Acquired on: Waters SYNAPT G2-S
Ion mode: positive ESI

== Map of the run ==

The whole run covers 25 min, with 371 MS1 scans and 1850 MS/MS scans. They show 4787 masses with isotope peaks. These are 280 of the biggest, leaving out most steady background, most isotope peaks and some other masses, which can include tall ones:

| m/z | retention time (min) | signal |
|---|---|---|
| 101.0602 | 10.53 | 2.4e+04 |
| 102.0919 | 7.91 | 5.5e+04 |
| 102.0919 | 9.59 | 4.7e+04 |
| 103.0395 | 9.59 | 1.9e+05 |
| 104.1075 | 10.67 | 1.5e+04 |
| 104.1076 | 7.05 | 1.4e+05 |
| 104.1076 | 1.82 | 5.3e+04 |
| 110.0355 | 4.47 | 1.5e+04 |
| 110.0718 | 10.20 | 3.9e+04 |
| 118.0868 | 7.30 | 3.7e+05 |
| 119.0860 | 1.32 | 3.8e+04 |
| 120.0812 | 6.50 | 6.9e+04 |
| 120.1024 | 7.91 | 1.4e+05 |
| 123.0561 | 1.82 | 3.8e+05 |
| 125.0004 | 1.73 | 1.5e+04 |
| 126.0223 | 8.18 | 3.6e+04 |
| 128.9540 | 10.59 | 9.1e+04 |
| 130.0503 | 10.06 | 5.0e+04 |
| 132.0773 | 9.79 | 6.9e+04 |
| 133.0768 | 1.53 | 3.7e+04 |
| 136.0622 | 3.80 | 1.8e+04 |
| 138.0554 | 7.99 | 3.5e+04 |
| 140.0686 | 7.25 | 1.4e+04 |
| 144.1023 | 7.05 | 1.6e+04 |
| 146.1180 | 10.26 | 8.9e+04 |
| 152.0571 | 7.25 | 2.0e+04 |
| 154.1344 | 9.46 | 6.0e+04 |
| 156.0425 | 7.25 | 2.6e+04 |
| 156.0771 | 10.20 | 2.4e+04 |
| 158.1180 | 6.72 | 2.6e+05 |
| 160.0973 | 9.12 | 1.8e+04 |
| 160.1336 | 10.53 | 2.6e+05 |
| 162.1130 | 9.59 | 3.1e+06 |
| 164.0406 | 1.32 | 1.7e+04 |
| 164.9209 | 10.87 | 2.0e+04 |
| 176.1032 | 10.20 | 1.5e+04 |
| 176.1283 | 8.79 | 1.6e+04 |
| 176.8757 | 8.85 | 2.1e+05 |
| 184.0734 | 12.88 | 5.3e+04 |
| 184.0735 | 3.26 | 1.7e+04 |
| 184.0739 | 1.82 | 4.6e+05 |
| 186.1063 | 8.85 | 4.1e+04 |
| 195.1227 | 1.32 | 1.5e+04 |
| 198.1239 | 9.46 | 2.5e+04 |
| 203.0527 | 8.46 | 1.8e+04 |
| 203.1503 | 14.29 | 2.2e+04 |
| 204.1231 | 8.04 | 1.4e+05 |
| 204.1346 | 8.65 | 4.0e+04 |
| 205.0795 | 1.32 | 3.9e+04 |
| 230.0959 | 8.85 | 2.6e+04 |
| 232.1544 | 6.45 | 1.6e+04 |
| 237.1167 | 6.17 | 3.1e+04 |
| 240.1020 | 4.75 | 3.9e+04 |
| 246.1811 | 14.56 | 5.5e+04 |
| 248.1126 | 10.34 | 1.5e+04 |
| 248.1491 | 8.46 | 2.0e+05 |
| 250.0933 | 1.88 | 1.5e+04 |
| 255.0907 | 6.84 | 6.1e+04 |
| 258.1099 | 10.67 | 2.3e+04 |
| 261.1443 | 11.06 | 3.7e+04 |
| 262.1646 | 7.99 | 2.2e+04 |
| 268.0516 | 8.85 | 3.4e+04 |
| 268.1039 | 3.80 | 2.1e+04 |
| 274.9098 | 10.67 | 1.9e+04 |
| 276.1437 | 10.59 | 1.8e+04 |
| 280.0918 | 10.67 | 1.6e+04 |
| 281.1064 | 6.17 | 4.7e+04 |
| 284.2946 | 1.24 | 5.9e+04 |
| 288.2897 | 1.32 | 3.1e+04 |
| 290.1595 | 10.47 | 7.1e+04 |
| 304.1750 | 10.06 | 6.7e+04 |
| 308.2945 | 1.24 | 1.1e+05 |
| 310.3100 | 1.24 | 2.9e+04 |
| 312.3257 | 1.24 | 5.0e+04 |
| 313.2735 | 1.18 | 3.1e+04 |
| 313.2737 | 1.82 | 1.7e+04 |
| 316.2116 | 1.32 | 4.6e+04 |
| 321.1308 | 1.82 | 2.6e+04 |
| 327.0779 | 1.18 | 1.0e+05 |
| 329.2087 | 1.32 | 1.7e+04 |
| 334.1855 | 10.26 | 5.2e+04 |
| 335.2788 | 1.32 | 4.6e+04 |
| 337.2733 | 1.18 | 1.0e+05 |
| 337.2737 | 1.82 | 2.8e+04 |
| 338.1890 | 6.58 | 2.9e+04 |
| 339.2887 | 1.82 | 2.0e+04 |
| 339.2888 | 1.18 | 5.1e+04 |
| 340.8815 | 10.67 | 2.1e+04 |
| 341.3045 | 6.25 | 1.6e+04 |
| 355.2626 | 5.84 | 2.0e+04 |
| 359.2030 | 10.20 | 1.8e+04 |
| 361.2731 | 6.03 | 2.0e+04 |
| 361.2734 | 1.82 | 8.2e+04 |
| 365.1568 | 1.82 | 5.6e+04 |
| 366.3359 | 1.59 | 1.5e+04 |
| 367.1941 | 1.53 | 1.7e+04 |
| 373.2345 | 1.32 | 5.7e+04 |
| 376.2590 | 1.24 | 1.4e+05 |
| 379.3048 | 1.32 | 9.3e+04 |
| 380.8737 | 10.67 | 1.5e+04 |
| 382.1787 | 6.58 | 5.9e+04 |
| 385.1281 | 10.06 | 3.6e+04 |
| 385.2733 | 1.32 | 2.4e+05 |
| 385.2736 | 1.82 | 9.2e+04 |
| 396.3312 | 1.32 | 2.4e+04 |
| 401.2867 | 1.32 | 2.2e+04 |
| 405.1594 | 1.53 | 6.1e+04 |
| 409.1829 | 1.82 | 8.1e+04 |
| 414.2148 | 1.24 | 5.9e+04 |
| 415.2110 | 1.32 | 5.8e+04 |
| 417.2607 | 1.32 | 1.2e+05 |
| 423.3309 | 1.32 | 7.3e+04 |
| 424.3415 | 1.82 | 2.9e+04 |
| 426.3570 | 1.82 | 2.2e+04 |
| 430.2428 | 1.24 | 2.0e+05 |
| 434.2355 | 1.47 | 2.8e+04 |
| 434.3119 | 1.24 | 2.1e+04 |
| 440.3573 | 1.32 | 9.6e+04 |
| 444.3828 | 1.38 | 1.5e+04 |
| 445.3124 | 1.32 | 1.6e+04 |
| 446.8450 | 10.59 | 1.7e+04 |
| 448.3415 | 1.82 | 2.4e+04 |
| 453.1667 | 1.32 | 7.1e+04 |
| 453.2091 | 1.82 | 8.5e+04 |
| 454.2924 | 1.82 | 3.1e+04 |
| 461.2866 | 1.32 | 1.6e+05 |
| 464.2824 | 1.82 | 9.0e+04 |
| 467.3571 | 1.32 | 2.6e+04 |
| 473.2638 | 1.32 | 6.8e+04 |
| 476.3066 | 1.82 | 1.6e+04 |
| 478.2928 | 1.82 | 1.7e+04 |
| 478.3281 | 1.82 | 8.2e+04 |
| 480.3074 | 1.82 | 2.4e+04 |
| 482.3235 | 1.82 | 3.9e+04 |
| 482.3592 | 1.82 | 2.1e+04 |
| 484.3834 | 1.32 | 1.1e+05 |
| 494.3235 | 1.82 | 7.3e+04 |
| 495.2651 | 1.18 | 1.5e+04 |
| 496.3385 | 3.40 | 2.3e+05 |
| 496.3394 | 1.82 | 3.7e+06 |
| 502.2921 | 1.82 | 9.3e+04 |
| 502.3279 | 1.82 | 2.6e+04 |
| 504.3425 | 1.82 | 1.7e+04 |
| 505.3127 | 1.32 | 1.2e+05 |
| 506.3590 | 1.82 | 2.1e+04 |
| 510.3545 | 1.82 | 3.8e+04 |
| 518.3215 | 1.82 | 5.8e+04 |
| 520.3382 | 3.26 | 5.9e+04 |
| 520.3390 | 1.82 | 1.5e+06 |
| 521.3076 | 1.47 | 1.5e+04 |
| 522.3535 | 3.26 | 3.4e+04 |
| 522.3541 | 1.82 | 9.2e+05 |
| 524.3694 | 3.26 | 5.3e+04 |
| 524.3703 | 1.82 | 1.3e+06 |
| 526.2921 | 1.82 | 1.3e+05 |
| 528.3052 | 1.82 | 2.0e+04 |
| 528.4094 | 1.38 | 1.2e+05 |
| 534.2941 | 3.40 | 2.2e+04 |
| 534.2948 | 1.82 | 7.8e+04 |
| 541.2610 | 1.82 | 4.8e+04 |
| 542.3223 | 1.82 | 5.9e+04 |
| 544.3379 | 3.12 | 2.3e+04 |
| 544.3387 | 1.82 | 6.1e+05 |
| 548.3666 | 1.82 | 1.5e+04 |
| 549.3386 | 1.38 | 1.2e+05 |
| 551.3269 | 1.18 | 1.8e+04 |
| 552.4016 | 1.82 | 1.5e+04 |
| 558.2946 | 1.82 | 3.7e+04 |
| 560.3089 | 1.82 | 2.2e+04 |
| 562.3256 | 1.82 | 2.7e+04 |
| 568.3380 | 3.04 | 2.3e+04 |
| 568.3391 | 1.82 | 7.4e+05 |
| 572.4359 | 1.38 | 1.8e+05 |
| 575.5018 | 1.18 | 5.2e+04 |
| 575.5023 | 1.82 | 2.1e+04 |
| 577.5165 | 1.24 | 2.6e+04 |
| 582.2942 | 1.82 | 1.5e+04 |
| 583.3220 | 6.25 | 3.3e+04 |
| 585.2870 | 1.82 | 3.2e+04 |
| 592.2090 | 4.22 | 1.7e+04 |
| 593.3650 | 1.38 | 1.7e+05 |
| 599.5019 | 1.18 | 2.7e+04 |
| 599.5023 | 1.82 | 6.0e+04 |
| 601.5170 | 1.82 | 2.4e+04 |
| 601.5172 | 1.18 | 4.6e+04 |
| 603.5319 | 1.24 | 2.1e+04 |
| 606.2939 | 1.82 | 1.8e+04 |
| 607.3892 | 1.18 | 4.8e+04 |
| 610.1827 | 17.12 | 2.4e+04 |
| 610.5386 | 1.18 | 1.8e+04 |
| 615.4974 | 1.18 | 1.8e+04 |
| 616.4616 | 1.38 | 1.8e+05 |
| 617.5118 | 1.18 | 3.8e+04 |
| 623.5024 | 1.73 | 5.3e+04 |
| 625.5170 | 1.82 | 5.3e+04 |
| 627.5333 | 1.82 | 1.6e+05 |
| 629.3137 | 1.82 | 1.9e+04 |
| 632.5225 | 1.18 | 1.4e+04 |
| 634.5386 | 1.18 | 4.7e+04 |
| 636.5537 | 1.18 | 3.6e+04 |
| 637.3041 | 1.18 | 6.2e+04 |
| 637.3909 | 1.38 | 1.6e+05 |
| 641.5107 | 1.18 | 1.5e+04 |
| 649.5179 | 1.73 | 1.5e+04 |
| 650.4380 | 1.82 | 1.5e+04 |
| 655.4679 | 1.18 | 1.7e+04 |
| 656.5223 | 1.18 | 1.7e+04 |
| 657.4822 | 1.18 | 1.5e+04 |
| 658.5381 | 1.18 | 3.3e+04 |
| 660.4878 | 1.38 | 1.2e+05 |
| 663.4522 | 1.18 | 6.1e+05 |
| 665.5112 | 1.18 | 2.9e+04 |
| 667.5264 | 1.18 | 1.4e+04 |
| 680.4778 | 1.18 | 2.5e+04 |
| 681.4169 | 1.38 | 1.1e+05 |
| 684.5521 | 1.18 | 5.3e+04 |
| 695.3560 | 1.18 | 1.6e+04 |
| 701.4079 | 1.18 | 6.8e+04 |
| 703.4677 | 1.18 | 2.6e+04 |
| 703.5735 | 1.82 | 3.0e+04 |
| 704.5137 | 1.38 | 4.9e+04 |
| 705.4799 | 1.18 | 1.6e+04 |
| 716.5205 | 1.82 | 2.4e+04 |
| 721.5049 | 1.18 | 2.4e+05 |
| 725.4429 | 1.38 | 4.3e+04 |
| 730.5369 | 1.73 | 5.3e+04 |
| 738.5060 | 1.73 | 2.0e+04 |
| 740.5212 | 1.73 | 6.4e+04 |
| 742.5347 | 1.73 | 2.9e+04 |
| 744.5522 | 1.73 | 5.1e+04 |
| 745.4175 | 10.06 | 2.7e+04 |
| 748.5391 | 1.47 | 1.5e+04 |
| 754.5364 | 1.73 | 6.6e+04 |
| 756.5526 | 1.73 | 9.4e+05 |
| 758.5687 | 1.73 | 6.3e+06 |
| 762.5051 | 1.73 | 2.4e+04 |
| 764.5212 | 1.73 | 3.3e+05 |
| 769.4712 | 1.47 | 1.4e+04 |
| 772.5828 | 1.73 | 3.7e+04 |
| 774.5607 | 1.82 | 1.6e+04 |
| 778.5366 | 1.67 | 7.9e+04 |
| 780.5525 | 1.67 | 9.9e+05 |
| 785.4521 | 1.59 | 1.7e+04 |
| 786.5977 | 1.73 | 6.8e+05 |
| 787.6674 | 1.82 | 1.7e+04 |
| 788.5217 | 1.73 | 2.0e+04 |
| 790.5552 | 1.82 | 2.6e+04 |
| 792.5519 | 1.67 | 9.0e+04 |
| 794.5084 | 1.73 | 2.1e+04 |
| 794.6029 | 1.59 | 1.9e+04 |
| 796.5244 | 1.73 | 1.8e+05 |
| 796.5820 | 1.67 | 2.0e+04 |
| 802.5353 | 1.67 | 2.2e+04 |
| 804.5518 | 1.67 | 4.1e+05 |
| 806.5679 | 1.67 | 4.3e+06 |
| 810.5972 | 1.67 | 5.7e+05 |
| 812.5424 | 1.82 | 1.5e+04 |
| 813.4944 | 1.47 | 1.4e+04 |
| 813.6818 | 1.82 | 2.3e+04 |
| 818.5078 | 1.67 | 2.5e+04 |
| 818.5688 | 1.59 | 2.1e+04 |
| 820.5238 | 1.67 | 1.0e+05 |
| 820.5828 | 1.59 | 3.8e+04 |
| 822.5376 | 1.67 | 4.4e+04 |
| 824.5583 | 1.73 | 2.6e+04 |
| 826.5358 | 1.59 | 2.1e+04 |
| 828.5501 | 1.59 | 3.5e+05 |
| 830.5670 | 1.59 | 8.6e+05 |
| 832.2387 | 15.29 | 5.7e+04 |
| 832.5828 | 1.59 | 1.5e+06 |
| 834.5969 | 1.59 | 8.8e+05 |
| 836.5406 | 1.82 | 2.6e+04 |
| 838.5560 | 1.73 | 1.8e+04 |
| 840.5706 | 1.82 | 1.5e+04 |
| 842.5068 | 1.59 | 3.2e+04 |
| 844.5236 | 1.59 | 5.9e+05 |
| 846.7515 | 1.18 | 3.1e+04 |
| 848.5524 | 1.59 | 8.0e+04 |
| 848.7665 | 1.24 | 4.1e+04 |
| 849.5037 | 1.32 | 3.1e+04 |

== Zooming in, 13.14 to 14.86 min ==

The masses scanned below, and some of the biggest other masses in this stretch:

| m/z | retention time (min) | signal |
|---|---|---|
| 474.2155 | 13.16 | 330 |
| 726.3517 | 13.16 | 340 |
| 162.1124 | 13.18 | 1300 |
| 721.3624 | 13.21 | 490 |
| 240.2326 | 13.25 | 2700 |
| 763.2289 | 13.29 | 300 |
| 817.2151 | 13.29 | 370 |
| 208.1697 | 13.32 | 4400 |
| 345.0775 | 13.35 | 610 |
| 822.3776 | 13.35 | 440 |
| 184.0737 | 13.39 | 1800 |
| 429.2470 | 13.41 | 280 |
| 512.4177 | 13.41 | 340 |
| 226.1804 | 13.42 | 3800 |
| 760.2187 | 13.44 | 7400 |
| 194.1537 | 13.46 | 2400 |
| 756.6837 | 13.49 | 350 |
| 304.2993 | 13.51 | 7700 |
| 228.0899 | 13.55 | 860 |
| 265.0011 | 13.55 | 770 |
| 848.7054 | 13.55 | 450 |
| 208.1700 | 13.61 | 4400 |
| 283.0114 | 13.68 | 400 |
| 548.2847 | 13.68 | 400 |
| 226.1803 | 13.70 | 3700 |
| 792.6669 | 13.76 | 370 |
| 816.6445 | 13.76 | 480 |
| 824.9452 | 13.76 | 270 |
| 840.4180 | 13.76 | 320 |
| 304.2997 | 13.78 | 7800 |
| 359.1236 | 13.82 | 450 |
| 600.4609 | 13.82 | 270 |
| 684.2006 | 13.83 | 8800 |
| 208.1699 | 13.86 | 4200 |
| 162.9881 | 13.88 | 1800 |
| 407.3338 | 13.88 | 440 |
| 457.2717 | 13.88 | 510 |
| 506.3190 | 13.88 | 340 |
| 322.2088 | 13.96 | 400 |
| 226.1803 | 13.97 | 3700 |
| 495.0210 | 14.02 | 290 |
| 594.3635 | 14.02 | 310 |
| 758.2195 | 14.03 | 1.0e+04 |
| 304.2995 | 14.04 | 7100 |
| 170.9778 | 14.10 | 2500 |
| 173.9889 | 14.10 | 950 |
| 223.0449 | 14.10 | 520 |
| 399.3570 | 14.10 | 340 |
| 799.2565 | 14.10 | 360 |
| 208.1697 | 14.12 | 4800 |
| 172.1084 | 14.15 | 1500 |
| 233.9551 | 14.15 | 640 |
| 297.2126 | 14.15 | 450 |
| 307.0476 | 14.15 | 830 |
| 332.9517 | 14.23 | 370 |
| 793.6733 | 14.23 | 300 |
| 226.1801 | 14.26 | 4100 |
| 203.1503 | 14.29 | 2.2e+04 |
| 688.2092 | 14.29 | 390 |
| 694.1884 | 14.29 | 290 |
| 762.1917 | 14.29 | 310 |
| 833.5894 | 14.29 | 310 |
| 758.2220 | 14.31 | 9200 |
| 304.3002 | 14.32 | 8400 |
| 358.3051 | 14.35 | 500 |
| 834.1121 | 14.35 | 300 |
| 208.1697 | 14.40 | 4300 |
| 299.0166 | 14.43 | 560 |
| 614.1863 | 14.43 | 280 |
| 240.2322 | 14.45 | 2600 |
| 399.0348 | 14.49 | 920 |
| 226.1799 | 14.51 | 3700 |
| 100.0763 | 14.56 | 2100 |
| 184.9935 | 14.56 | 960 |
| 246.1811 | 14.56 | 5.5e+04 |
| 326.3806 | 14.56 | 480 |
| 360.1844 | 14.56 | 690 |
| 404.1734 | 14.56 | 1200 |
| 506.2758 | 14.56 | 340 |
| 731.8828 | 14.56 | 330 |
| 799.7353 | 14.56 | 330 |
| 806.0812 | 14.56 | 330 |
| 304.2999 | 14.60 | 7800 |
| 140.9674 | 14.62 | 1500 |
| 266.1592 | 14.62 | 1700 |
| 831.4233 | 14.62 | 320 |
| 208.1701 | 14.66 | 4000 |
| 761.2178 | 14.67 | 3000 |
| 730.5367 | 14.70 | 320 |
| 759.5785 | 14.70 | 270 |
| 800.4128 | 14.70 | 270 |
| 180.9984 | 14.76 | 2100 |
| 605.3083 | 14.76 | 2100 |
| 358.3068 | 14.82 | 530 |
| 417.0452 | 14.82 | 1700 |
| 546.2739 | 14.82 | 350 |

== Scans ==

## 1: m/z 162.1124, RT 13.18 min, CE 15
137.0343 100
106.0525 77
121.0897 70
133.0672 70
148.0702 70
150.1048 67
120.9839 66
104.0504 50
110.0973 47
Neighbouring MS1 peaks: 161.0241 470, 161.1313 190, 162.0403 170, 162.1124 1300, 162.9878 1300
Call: Best ion formula, uncertain: C7H16NO3+. A better scan would help confirm this. Some main peaks are unassigned, so the spectrum may be mixed. The spectrum may be mixed.

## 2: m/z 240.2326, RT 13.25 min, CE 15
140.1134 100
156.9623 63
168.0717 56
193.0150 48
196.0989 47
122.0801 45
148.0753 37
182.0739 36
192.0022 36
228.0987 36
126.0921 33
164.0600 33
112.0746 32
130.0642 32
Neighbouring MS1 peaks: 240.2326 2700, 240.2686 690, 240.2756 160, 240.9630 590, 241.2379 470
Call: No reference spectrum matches. No formula scored well. Fragments with one fitting formula: 126.0921 C7H12NO+. The spectrum may be mixed.

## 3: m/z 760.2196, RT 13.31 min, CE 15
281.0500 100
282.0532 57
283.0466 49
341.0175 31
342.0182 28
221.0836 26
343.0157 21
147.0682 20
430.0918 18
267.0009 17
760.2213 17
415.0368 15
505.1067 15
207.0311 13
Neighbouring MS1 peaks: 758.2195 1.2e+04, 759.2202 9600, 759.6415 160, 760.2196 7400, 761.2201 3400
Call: Likely siloxane background ion. Confidence 0.95.

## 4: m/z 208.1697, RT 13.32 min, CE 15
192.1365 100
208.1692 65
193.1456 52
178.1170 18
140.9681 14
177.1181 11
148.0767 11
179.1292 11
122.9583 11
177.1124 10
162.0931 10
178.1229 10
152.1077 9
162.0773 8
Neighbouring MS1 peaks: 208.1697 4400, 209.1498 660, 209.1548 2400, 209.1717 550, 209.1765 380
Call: Best ion formula, uncertain: C13H22NO+.

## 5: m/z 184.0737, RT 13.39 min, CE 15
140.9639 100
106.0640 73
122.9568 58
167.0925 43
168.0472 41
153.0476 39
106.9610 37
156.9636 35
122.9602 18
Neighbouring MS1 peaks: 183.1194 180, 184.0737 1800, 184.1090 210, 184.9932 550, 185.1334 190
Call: Best ion formula, uncertain: C5H15NO4P+. A better scan would help confirm this. Some main peaks are unassigned, so the spectrum may be mixed.

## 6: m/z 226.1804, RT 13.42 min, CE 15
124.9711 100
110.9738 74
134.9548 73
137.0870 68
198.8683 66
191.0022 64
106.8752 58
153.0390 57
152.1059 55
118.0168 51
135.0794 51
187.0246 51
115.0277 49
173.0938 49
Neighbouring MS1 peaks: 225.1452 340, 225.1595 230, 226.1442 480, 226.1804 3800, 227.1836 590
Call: Best ion formula, uncertain: C13H24NO2+. A better scan would help confirm this. Some main peaks are unassigned, so the spectrum may be mixed.

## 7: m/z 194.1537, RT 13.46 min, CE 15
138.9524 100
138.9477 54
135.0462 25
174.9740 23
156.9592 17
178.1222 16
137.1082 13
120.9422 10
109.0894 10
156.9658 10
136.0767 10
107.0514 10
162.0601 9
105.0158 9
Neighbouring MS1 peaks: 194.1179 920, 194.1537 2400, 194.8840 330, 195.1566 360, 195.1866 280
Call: Best ion formula, uncertain: C12H20NO+. Some main peaks are unassigned, so the spectrum may be mixed.

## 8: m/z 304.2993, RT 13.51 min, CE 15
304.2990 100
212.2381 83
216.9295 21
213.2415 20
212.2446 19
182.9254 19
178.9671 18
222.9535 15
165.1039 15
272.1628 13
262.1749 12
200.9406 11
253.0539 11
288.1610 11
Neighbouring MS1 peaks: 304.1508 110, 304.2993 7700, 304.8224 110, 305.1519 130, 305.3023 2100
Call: Tentatively Benzododecinium, CCCCCCCCCCCC[N+](C)(C)Cc1ccccc1 or a related isomer (C21H38N, [M]+). Some main peaks are unassigned, so the spectrum may be mixed.

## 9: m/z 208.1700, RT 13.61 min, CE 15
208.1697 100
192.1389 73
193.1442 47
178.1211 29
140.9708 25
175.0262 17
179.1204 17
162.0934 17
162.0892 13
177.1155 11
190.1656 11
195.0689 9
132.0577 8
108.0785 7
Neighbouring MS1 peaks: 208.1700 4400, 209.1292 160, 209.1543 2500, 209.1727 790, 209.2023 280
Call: Best ion formula, uncertain: C13H22NO+. A better scan would help confirm this.

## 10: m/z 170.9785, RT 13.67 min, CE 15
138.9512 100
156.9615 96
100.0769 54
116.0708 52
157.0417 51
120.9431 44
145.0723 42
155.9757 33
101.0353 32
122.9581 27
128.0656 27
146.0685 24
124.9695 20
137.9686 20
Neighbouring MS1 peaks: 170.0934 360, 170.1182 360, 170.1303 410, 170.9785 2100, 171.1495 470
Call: Likely inorganic or metal-containing ion. A better scan would help confirm this. Confidence 0.78. The spectrum may be mixed.

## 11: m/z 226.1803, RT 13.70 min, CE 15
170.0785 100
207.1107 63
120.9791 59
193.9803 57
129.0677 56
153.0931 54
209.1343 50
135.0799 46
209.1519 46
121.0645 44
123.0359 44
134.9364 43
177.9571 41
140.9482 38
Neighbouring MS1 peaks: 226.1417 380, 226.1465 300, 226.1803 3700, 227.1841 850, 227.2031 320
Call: Best ion formula, uncertain: C13H24NO2+. A better scan would help confirm this. Some main peaks are unassigned, so the spectrum may be mixed.

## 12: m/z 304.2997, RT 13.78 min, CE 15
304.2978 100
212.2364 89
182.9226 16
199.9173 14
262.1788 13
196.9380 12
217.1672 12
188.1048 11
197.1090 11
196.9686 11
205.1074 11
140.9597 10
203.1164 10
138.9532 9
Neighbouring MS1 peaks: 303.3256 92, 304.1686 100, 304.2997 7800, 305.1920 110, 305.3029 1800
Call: Tentatively Benzododecinium, CCCCCCCCCCCC[N+](C)(C)Cc1ccccc1 or a related isomer (C21H38N, [M]+).

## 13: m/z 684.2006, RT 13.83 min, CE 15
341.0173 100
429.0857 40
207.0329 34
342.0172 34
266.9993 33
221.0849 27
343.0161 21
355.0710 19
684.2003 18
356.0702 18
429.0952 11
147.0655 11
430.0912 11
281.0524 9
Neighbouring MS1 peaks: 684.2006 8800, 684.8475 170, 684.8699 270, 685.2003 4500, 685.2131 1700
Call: Likely siloxane background ion. Confidence 0.95.

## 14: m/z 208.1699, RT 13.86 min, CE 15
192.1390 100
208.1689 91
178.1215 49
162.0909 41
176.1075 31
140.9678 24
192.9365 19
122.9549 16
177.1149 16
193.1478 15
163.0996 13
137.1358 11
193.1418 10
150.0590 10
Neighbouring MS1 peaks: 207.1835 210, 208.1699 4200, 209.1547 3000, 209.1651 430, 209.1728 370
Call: Best ion formula, uncertain: C13H22NO+.

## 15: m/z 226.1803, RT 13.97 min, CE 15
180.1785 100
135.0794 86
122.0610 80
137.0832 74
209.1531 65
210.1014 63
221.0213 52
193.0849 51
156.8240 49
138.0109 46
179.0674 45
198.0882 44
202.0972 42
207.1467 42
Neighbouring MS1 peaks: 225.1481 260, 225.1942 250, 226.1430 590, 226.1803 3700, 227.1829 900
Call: Best ion formula, uncertain: C13H24NO2+. Some main peaks are unassigned, so the spectrum may be mixed.

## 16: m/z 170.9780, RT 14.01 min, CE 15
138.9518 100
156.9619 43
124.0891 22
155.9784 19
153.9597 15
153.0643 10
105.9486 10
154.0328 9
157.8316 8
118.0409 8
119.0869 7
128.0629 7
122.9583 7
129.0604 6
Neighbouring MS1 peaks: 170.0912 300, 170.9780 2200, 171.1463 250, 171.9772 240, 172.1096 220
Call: Likely inorganic or metal-containing ion. A better scan would help confirm this. Confidence 0.78. The spectrum may be mixed.

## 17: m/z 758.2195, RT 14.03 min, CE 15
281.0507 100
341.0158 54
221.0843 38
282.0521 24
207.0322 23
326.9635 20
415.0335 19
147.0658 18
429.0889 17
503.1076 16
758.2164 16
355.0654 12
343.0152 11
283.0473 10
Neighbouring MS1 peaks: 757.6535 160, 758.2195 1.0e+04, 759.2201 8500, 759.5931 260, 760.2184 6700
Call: Likely siloxane background ion. Confidence 0.95.

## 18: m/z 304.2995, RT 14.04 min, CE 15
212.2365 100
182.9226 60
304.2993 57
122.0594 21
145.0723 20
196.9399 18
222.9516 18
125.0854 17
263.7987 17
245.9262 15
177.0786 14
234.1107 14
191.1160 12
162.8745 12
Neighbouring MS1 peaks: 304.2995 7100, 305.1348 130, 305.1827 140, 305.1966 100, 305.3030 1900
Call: Tentatively Benzododecinium, CCCCCCCCCCCC[N+](C)(C)Cc1ccccc1 or a related isomer (C21H38N, [M]+). Some main peaks are unassigned, so the spectrum may be mixed.

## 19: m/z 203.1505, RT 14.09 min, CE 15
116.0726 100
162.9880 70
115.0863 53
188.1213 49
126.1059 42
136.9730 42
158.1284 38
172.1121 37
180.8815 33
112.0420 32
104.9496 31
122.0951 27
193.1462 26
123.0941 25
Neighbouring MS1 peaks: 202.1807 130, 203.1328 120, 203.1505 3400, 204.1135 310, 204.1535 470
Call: Best ion formula, uncertain: C8H19N4O2+. This spectrum alone may not be enough to confirm it. Some main peaks are unassigned, so the spectrum may be mixed.

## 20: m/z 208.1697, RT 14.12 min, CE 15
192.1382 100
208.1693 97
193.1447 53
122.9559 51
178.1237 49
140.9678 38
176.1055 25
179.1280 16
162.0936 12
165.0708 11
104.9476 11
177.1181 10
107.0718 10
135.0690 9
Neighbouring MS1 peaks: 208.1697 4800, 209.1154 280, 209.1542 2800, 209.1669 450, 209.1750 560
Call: Likely formula C13H21NO ([M+H]+, ion C13H22NO+).

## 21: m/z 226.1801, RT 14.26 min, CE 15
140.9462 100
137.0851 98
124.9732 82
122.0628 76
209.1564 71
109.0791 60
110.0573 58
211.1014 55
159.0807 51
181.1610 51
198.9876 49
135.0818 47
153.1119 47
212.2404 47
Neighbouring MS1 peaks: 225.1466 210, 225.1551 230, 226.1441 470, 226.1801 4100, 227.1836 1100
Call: Best ion formula, uncertain: C13H24NO2+. Some main peaks are unassigned, so the spectrum may be mixed.

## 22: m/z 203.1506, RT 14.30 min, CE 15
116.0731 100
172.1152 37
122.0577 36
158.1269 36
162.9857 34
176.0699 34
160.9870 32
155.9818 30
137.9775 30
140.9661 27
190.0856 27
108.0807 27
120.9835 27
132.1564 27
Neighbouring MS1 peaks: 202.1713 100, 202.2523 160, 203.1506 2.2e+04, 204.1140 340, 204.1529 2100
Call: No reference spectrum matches. No formula scored well. Fragments with one fitting formula: 108.0807 C7H10N+.

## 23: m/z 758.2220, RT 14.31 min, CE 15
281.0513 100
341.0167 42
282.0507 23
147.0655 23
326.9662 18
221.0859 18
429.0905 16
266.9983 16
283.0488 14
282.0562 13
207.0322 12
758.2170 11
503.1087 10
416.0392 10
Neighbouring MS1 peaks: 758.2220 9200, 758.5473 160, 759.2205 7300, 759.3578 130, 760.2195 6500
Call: Likely siloxane background ion. Confidence 0.95.

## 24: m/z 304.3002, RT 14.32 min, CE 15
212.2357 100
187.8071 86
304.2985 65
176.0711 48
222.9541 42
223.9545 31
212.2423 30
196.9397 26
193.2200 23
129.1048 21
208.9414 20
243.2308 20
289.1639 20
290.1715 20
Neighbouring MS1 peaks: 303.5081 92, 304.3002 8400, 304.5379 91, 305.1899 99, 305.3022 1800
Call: Best ion formula, uncertain: C21H38N+. A better scan would help confirm this. Some main peaks are unassigned, so the spectrum may be mixed.

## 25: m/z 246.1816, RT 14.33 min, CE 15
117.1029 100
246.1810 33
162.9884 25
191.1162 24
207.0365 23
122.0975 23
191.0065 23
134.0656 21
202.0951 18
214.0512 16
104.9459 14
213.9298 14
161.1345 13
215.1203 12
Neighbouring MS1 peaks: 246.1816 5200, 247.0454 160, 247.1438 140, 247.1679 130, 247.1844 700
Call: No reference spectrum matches. No formula scored well. Fragments with one fitting formula: 117.1029 C5H13N2O+.

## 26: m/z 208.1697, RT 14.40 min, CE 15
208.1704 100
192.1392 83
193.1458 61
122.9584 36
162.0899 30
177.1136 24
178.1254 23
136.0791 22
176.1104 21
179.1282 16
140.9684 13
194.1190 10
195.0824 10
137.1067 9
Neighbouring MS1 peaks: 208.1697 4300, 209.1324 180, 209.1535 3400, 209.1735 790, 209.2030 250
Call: Best ion formula, uncertain: C13H22NO+.

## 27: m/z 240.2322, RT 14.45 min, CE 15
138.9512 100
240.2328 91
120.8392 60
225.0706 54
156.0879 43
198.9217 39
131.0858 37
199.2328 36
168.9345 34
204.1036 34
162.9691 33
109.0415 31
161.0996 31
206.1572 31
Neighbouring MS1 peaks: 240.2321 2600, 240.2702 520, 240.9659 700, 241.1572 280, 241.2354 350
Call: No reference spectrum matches. No formula scored well.

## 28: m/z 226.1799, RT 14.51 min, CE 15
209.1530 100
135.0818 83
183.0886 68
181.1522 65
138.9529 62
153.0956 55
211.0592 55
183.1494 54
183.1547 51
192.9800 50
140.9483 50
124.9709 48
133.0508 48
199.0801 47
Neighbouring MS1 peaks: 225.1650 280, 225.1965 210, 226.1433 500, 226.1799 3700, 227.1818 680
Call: Best ion formula, uncertain: C13H24NO2+. Some main peaks are unassigned, so the spectrum may be mixed.

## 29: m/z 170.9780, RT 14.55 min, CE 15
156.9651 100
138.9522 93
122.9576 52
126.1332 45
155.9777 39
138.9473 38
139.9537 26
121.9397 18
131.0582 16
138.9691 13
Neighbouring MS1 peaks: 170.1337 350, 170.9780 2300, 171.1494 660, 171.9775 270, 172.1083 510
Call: Likely inorganic or metal-containing ion. A better scan would help confirm this. Confidence 0.78. The spectrum may be mixed.

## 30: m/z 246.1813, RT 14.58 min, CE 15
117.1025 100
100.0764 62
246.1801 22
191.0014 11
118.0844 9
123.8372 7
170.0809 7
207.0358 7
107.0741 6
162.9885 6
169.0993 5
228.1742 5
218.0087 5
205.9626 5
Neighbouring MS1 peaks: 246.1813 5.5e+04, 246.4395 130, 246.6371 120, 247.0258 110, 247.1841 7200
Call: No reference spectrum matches. Tentative formulas, best first: C11H24N3O3+, score 0.38. Fragments with one fitting formula: 117.1025 C5H13N2O+, 100.0764 C5H10NO+.

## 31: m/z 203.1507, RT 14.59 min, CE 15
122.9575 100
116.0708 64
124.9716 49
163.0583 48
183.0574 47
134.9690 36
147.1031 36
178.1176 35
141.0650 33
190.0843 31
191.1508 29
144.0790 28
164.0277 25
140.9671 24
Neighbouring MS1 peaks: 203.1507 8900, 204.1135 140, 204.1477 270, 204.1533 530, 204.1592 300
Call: Best ion formula, uncertain: C8H19N4O2+. A better scan would help confirm this. Some main peaks are unassigned, so the spectrum may be mixed.

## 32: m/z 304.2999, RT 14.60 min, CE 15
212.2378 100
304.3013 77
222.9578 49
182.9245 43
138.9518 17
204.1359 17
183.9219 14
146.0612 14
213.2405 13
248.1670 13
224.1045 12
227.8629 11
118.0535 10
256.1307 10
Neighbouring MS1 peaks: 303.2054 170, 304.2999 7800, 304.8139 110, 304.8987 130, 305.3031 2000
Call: Tentatively Benzododecinium, CCCCCCCCCCCC[N+](C)(C)Cc1ccccc1 or a related isomer (C21H38N, [M]+). Some main peaks are unassigned, so the spectrum may be mixed.

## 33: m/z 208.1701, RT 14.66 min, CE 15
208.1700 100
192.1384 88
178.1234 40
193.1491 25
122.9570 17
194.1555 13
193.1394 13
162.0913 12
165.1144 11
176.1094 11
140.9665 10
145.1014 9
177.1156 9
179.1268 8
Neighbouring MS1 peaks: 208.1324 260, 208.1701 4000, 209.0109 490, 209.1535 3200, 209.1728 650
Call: Best ion formula, uncertain: C13H22NO+. A better scan would help confirm this. Confidence 0.79.
Fragment ions: 208.1700 = precursor; 194.1555 = C12H20NO+; 192.1384 = C12H18NO+; 178.1234 = C11H16NO+; 165.1144 = C10H15NO+•; 145.1014 = C11H13+

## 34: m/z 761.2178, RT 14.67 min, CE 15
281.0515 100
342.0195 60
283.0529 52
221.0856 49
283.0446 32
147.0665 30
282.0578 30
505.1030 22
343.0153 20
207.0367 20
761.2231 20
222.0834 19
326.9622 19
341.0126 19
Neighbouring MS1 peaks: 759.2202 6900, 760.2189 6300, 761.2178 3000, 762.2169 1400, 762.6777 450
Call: Likely siloxane background ion. A better scan would help confirm this. Confidence 0.93.

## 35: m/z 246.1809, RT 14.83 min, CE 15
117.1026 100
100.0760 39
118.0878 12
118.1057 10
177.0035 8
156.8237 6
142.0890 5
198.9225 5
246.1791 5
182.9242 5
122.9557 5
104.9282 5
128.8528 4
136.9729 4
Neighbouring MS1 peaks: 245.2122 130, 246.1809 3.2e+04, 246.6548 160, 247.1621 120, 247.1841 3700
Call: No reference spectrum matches. Tentative formulas, best first: C11H24N3O3+, score 0.11. Fragments with one fitting formula: 117.1026 C5H13N2O+.

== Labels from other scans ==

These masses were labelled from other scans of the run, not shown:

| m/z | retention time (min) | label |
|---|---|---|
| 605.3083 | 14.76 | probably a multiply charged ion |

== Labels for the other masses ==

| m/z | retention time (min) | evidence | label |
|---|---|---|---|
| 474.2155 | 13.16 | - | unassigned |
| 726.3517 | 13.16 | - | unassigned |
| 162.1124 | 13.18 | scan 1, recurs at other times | tentatively C7H16NO3+ (the spectrum may be mixed) (perhaps background, or a peak's tail) |
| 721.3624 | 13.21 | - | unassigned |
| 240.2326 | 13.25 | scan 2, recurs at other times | unassigned (perhaps background, or a peak's tail) |
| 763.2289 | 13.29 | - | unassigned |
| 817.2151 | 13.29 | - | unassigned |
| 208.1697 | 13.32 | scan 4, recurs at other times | tentatively C13H22NO+ (perhaps background, or a peak's tail) |
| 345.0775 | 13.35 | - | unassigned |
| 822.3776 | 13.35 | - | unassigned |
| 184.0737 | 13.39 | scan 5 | tentatively C5H15NO4P+ (the spectrum may be mixed) |
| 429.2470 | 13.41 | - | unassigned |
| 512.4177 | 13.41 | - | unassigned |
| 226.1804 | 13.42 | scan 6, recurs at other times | tentatively C13H24NO2+ (the spectrum may be mixed) (perhaps background, or a peak's tail) |
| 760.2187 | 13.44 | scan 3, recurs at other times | probably a siloxane background ion (perhaps background, or a peak's tail) |
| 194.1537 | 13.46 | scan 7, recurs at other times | tentatively C12H20NO+ (the spectrum may be mixed) (perhaps background, or a peak's tail) |
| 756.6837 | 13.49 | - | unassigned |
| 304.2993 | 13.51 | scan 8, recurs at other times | tentatively Benzododecinium or an isomer, C21H38N [M]+ (the spectrum may be mixed), usually a lab contaminant (perhaps background, or a peak's tail) |
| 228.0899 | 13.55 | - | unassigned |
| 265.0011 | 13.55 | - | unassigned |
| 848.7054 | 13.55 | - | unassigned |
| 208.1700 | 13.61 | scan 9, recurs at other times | tentatively C13H22NO+ (perhaps background, or a peak's tail) |
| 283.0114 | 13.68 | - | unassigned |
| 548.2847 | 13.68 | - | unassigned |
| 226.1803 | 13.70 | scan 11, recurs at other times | tentatively C13H24NO2+ (the spectrum may be mixed) (perhaps background, or a peak's tail) |
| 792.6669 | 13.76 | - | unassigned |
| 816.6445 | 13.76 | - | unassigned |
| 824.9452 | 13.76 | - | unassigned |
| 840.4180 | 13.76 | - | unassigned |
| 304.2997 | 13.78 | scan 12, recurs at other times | tentatively Benzododecinium or an isomer, C21H38N [M]+, usually a lab contaminant (perhaps background, or a peak's tail) |
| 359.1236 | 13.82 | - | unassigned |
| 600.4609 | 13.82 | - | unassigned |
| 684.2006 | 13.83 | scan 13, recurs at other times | probably a siloxane background ion (perhaps background, or a peak's tail) |
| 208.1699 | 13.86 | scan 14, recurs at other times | tentatively C13H22NO+ (perhaps background, or a peak's tail) |
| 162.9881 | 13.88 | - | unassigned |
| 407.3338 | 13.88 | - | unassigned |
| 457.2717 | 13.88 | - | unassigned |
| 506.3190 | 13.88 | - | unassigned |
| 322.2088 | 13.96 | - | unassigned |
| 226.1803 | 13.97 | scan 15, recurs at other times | tentatively C13H24NO2+ (the spectrum may be mixed) (perhaps background, or a peak's tail) |
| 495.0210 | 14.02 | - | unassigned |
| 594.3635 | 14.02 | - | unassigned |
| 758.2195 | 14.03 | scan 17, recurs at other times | probably a siloxane background ion (perhaps background, or a peak's tail) |
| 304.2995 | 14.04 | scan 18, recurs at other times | tentatively Benzododecinium or an isomer, C21H38N [M]+ (the spectrum may be mixed), usually a lab contaminant (perhaps background, or a peak's tail) |
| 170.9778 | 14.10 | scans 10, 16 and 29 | probably an inorganic or metal-containing ion |
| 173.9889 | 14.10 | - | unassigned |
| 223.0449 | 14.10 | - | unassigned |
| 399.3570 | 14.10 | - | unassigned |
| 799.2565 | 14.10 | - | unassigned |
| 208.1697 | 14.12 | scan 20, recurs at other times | probably C13H21NO [M+H]+ (perhaps background, or a peak's tail) |
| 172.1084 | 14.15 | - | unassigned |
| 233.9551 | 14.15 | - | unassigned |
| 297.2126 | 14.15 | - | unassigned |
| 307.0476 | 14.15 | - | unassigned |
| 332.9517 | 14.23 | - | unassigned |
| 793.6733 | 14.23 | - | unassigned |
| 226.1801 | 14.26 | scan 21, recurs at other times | tentatively C13H24NO2+ (the spectrum may be mixed) (perhaps background, or a peak's tail) |
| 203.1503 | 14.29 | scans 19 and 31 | tentatively C8H19N4O2+ (the spectrum may be mixed) |
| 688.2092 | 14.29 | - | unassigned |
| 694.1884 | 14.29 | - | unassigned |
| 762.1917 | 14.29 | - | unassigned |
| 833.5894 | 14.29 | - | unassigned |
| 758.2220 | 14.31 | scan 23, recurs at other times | probably a siloxane background ion (perhaps background, or a peak's tail) |
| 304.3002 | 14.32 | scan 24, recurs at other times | tentatively C21H38N+ (the spectrum may be mixed) (perhaps background, or a peak's tail) |
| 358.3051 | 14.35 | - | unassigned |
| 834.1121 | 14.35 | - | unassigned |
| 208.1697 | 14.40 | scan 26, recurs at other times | tentatively C13H22NO+ (perhaps background, or a peak's tail) |
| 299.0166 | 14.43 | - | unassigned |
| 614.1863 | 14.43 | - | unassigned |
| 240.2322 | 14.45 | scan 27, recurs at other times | unassigned (perhaps background, or a peak's tail) |
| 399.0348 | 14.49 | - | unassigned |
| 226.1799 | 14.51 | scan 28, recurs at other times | tentatively C13H24NO2+ (the spectrum may be mixed) (perhaps background, or a peak's tail) |
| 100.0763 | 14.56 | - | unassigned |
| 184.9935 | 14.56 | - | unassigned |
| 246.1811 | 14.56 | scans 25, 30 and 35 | unassigned |
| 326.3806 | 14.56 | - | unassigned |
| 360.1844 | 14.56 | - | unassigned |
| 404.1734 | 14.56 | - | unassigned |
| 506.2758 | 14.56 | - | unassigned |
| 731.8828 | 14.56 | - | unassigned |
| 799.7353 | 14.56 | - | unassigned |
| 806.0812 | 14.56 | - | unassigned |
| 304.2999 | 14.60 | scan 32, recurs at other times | tentatively Benzododecinium or an isomer, C21H38N [M]+ (the spectrum may be mixed), usually a lab contaminant (perhaps background, or a peak's tail) |
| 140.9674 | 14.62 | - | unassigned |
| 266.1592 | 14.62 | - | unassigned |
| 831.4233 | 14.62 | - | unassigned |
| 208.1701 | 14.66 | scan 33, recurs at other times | tentatively C13H22NO+ (perhaps background, or a peak's tail) |
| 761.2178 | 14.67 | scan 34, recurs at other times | probably a siloxane background ion (perhaps background, or a peak's tail) |
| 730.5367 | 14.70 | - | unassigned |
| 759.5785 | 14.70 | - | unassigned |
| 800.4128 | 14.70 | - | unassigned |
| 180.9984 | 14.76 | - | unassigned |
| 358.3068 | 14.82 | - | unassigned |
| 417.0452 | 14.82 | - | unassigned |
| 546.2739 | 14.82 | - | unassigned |